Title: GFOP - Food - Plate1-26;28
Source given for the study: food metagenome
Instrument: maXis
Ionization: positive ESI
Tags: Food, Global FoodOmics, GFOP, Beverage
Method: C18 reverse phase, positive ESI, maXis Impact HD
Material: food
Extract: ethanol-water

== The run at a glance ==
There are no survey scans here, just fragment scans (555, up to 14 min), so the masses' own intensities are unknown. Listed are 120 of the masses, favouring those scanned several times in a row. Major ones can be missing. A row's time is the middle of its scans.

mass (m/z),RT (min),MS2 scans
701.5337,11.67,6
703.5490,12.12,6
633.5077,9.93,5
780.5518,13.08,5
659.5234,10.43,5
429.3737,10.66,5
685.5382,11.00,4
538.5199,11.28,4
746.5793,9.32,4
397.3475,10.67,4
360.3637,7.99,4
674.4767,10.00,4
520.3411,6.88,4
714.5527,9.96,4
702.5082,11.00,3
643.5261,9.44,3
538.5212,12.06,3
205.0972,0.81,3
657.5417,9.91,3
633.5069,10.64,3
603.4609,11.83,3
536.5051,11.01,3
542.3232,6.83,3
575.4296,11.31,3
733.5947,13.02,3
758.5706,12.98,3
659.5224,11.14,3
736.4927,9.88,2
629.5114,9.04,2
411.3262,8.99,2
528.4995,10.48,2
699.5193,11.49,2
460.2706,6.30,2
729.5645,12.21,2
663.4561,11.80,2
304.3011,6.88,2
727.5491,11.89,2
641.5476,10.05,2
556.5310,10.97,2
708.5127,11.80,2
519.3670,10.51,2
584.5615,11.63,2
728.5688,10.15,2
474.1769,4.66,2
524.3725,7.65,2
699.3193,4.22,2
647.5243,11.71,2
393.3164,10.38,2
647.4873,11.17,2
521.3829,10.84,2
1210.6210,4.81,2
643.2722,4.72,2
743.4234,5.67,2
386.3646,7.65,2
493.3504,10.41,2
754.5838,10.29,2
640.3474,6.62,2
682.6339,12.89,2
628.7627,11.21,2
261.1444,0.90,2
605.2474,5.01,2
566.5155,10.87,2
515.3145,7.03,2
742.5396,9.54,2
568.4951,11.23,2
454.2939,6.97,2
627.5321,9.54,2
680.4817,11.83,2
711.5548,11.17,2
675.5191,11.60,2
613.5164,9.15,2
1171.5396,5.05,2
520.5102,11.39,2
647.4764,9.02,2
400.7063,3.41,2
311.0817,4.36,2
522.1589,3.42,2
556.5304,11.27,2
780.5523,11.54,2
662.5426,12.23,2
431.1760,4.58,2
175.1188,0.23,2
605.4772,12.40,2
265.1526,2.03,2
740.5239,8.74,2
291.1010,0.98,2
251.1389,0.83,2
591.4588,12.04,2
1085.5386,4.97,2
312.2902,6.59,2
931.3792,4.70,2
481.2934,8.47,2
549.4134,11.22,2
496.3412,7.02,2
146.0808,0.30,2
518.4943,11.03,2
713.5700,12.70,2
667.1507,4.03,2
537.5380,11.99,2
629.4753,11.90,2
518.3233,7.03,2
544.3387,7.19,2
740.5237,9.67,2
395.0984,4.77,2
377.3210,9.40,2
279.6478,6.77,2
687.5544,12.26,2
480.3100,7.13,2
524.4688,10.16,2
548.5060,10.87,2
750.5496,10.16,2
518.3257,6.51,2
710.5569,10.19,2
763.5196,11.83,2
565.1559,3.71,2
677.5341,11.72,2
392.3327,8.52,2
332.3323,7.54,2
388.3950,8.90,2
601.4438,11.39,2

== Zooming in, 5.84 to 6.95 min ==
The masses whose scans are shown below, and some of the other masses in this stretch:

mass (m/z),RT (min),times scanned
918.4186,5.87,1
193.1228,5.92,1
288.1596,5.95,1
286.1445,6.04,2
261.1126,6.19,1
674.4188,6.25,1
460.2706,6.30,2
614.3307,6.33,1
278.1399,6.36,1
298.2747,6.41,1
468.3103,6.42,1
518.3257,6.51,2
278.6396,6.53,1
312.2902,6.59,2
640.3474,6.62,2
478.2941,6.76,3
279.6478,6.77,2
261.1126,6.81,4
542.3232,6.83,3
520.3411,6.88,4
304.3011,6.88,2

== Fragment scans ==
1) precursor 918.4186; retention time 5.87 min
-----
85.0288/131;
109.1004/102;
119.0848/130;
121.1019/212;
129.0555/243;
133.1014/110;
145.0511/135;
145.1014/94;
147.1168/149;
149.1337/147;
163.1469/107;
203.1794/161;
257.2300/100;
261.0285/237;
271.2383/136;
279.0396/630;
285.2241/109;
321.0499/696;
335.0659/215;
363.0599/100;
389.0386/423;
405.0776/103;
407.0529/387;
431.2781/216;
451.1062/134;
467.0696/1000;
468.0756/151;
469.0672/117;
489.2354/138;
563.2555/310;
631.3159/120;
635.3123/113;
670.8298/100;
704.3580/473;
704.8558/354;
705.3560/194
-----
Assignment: Low-mass fragments fit 147.1168 C11H15+, 145.1014 C11H13+, 133.1014 C10H13+, 121.1019 C9H13+, 119.0848 C9H11+, 109.1004 C8H13+, 85.0288 C4H5O2+. Formula: undetermined. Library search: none.

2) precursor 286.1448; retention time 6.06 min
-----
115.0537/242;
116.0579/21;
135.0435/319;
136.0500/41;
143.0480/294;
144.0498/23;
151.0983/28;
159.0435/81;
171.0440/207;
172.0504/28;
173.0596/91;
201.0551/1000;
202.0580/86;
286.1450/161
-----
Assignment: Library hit: Piperine; C17H19NO3; [M+H]+; O=C(C=CC=Cc1ccc2c(c1)OCO2)N1CCCCC1.
Annotated peaks:
286.1450 C17H20NO3+ precursor
201.0551 C12H9O3+ (piece *C(=O)C=CC=Cc1ccc2c(c1)OCO2)
173.0596 C11H9O2+ (piece *C=CC=Cc1ccc2c(c1)OCO2)
171.0440 C11H7O2+
159.0435 C10H7O2+
143.0480 C10H7O+
135.0435 C8H7O2+
115.0537 C9H7+

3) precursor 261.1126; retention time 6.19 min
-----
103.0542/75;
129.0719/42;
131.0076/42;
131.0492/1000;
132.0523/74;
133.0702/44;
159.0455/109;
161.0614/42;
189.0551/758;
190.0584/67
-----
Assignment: C15H17O4+; most likely C15H16O4 as [M+H]+. No structure assigned. Estimated probability 0.74. Class: Coumarins and derivatives.
Annotated peaks:
189.0551 C11H9O3+ (C4H8O lost)
131.0492 C9H7O+
103.0542 C8H7+
Structure candidates, most likely first:
Meranzin, COc1ccc2ccc(=O)oc2c1CC(O)C(C)(C)O as [M+H-H2O]+: 13%
Isomeranzin, COc1ccc2ccc(=O)oc2c1CC(=O)C(C)C as [M+H]+: 9%
Meranzin, COc1ccc2ccc(=O)oc2c1CC1OC1(C)C as [M+H]+: 8%
something else: 70%

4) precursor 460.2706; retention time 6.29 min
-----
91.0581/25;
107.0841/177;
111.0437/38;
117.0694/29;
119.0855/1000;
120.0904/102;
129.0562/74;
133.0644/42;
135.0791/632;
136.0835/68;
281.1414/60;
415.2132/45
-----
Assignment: Best ion formula, uncertain: C26H38NO6+. A better scan would help confirm this. Estimated probability 0.70.
Annotated peaks:
415.2132 C24H31O6+ (C2H7N lost)
133.0644 C9H9O+
119.0855 C9H11+

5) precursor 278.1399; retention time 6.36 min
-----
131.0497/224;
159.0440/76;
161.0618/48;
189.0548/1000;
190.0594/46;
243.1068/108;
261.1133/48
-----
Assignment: C15H20NO4+; most likely C15H16O4 as [M+NH4]+. No structure assigned. Estimated probability 0.99.
Annotated peaks:
261.1133 C15H17O4+ (NH3 lost)
189.0548 C11H9O3+ (C4H11NO lost)
159.0440 C10H7O2+
131.0497 C9H7O+
Structure candidates for C15H16O4 [M+NH4]+, most likely first:
Isomeranzin, COc1ccc2ccc(=O)oc2c1CC(=O)C(C)C: 14%
Meranzin, COc1ccc2ccc(=O)oc2c1CC1OC1(C)C: 7%
something else: 79%

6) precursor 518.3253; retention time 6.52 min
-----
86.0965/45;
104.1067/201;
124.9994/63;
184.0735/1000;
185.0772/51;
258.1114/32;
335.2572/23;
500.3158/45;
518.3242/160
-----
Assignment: Lipid: LPC 18:3 (C26H48NO7P, [M+H]+).
Annotated peaks:
518.3242 C26H49NO7P+ precursor
500.3158 C26H47NO6P+ (H2O lost)
184.0735 C5H15NO4P+
124.9994 C2H6O4P+
104.1067 C5H14NO+
86.0965 C5H12N+

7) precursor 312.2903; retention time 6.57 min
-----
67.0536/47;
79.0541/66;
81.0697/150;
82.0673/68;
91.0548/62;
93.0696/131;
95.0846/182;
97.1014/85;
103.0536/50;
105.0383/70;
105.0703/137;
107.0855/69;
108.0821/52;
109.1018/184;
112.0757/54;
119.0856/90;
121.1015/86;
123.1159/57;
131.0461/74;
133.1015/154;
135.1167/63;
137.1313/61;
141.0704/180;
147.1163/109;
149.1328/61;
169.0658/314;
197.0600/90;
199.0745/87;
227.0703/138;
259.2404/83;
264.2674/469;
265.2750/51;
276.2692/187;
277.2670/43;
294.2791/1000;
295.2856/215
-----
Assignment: Likely the lipid SPB 19:2;O2 (C19H37NO2, [M+H]+). Estimated probability 0.70.
Annotated peaks:
294.2791 C19H36NO+ (H2O lost)
276.2692 C19H34N+ (2 H2O lost)
264.2674 C18H34N+ (CH4O2 lost)
259.2404 C19H31+ (2 H2O + NH3 lost)
149.1328 C11H17+
147.1163 C11H15+
137.1313 C10H17+
135.1167 C10H15+
133.1015 C10H13+
123.1159 C9H15+
121.1015 C9H13+
119.0856 C9H11+
112.0757 C6H10NO+
109.1018 C8H13+
107.0855 C8H11+
105.0703 C8H9+
103.0536 C8H7+
97.1014 C7H13+
95.0846 C7H11+
93.0696 C7H9+
91.0548 C7H7+
81.0697 C6H9+
79.0541 C6H7+
67.0536 C5H7+

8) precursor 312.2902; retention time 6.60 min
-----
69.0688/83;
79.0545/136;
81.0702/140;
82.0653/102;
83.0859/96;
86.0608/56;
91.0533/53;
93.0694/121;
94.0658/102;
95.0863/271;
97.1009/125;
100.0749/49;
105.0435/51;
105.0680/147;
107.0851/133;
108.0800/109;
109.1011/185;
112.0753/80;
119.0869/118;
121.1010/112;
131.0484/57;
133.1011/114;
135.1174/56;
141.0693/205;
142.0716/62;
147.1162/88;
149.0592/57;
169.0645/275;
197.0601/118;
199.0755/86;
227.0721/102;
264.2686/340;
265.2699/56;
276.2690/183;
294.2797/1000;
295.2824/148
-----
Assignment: Tentatively the lipid SPB 19:2;O2 (C19H37NO2, [M+H]+). Estimated probability 0.67.
Annotated peaks:
294.2797 C19H36NO+ (H2O lost)
276.2690 C19H34N+ (2 H2O lost)
264.2686 C18H34N+ (CH4O2 lost)
147.1162 C11H15+
135.1174 C10H15+
133.1011 C10H13+
121.1010 C9H13+
112.0753 C6H10NO+
109.1011 C8H13+
108.0800 C7H10N+
107.0851 C8H11+
100.0749 C5H10NO+
97.1009 C7H13+
95.0863 C7H11+
94.0658 C6H8N+
93.0694 C7H9+
91.0533 C7H7+
86.0608 C4H8NO+
83.0859 C6H11+
82.0653 C5H8N+
81.0702 C6H9+
79.0545 C6H7+
69.0688 C5H9+

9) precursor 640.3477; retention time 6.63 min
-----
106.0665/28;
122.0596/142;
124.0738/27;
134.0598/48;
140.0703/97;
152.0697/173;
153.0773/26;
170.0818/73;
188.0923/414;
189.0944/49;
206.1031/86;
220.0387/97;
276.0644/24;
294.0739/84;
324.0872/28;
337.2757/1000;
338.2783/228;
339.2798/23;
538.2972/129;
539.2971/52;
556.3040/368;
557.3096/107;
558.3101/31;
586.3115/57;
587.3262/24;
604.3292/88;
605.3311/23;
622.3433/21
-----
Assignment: C29H55NO12P+; most likely C29H54NO12P as [M+H]+. No structure assigned. Estimated probability 0.98. Class: Glycerophospholipids.
Annotated peaks:
586.3115 C29H49NO9P+ (3 H2O lost)
556.3040 C28H47NO8P+
539.2971 C25H48O10P+
206.1031 C8H16NO5+
188.0923 C8H14NO4+
170.0818 C8H12NO3+
152.0697 C8H10NO2+
140.0703 C7H10NO2+
134.0598 C8H8NO+
122.0596 C7H8NO+
Structure candidates for C29H54NO12P [M+H]+, most likely first:
CCCCCC=CCC=CCCCCCCCC(=O)OCC(O)COP(=O)(O)OCCNCC1(O)OCC(O)C(O)C1O: 44%
CCCCCC=CCC=CCCCCCCCC(=O)OC(CO)COP(=O)(O)OCCNCC1(O)OCC(O)C(O)C1O: 27%
Hexosyl LPE 18:2, CCCCCC=CCC=CCCCCCCCC(=O)OC(CO)COP(=O)(O)OCCNC1OC(CO)C(O)C(O)C1O: 6%
something else: 23%

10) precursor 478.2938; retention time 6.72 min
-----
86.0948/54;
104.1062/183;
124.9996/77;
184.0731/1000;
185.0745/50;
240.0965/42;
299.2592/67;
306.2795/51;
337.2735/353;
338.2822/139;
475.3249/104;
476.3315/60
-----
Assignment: The ion is C23H45NO7P+. Estimated probability 1.00. Class: Glycerophospholipids.
Annotated peaks:
338.2822 C17H41NO3P+
337.2735 C21H37O3+
306.2795 C20H36NO+
299.2592 C18H35O3+
184.0731 C5H15NO4P+
124.9996 C2H6O4P+
104.1062 C5H14NO+

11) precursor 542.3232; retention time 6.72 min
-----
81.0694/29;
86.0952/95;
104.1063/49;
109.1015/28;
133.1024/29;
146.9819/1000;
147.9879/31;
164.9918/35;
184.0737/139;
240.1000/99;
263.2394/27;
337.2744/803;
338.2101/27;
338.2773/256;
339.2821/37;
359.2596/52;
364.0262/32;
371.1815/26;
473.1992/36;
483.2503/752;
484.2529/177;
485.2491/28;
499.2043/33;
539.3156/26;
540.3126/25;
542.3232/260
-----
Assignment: C26H50NNaO7P+; most likely C26H50NO7P as [M+Na]+. No structure assigned. Estimated probability 1.00.
Annotated peaks:
542.3232 C26H50NNaO7P+ precursor
483.2503 C23H41NaO7P+ (C3H9N lost)
359.2596 C23H35O3+
337.2744 C21H37O3+
146.9819 C2H5NaO4P+
104.1063 C5H14NO+

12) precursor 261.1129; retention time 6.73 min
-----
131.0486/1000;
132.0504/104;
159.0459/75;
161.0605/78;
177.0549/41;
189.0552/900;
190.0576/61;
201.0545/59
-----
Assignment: C15H17O4+; most likely C15H16O4 as [M+H]+. No structure assigned. Estimated probability 0.74. Class: Coumarins and derivatives.
Annotated peaks:
201.0545 C12H9O3+ (C3H8O lost)
189.0552 C11H9O3+ (C4H8O lost)
177.0549 C10H9O3+ (C5H8O lost)
161.0605 C10H9O2+
131.0486 C9H7O+
Structure candidates, most likely first:
Meranzin, COc1ccc2ccc(=O)oc2c1CC(O)C(C)(C)O as [M+H-H2O]+: 13%
Isomeranzin, COc1ccc2ccc(=O)oc2c1CC(=O)C(C)C as [M+H]+: 9%
Meranzin, COc1ccc2ccc(=O)oc2c1CC1OC1(C)C as [M+H]+: 8%
something else: 70%

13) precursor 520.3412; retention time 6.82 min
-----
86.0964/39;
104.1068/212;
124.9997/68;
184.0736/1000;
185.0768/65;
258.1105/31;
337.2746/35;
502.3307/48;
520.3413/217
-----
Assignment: Comes out with scan 11, and together they fit one molecule, C26H50NO7P, as [M+Na]+ there and [M+H]+ here. [M+H]+ of LPC 18:2, C26H50NO7P (rule-based lipid annotation).
Annotated peaks:
520.3413 C26H51NO7P+ precursor
502.3307 C26H49NO6P+ (H2O lost)
184.0736 C5H15NO4P+
124.9997 C2H6O4P+
104.1068 C5H14NO+

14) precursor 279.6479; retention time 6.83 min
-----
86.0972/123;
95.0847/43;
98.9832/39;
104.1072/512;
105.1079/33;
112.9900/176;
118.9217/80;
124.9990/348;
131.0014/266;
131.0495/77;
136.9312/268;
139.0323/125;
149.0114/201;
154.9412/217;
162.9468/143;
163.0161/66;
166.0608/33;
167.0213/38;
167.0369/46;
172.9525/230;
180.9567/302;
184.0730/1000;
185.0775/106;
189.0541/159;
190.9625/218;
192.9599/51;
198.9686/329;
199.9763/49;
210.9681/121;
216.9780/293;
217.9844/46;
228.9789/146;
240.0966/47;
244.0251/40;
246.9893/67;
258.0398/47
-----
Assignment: Formula: undetermined. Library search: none.

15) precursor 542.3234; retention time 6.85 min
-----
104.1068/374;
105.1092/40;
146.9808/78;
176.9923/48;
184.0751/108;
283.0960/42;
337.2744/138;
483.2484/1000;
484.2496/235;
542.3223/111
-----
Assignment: Comes out with scan 13, and the two masses fit one molecule, C26H50NO7P, as [M+H]+ there and [M+Na]+ here. So this ion is probably C26H50NNaO7P+.
Annotated peaks:
542.3223 C26H50NNaO7P+ precursor
483.2484 C23H41NaO7P+ (C3H9N lost)
337.2744 C21H37O3+
184.0751 C12H10NO+
176.9923 C3H7NaO5P+
146.9808 C2H5NaO4P+
104.1068 C5H14NO+

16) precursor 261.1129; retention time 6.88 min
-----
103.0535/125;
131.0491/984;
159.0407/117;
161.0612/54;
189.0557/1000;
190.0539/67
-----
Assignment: C15H17O4+; most likely C15H16O4 as [M+H]+. No structure assigned. Estimated probability 0.74. Class: Coumarins and derivatives.
Annotated peaks:
189.0557 C11H9O3+ (C4H8O lost)
131.0491 C9H7O+
103.0535 C8H7+
Structure candidates, most likely first:
Meranzin, COc1ccc2ccc(=O)oc2c1CC(O)C(C)(C)O as [M+H-H2O]+: 13%
Isomeranzin, COc1ccc2ccc(=O)oc2c1CC(=O)C(C)C as [M+H]+: 9%
Meranzin, COc1ccc2ccc(=O)oc2c1CC1OC1(C)C as [M+H]+: 8%
something else: 70%

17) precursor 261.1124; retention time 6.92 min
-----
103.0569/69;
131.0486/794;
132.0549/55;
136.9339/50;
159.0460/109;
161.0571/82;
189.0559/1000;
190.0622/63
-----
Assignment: Level 2: Meranzin | C15H18O5 | [M+H-H2O]+ | COc1ccc2ccc(=O)oc2c1CC(O)C(C)(C)O. Belongs to Phenylpropanoids and polyketides > Coumarins and derivatives.
Annotated peaks:
131.0486 C9H7O+

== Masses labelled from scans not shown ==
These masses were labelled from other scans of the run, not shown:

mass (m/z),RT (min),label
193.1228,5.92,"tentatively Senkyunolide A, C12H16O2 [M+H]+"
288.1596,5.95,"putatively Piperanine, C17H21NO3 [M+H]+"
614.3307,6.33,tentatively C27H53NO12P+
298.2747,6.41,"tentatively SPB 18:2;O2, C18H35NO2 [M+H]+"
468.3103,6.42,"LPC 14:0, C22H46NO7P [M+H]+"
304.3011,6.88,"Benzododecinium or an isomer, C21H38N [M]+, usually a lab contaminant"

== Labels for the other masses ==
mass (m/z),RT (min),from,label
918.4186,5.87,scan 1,unknown
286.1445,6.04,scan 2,"putatively Piperine, C17H19NO3 [M+H]+"
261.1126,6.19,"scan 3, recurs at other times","probably C15H16O4 [M+H]+ (perhaps background, or a peak's tail)"
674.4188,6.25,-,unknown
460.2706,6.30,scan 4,tentatively C26H38NO6+
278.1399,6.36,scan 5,probably C15H16O4 [M+NH4]+
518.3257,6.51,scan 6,"LPC 18:3, C26H48NO7P [M+H]+"
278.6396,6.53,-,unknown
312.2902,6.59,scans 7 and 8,"likely SPB 19:2;O2, C19H37NO2 [M+H]+"
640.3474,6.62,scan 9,probably C29H54NO12P [M+H]+
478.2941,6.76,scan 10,C23H45NO7P+
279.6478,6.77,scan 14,unknown
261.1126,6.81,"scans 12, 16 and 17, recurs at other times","putatively Meranzin, C15H18O5 [M+H-H2O]+ (perhaps background, or a peak's tail)"
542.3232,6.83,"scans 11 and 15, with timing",probably [M+Na]+ of the molecule that gives 520.3411 (LPC 18:2)
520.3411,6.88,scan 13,"LPC 18:2, C26H50NO7P [M+H]+"

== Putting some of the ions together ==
- At 6.88 min, 2 masses probably come from one molecule, LPC 18:2 (C26H50NO7P): 520.3411 [M+H]+ and 542.3232 [M+Na]+.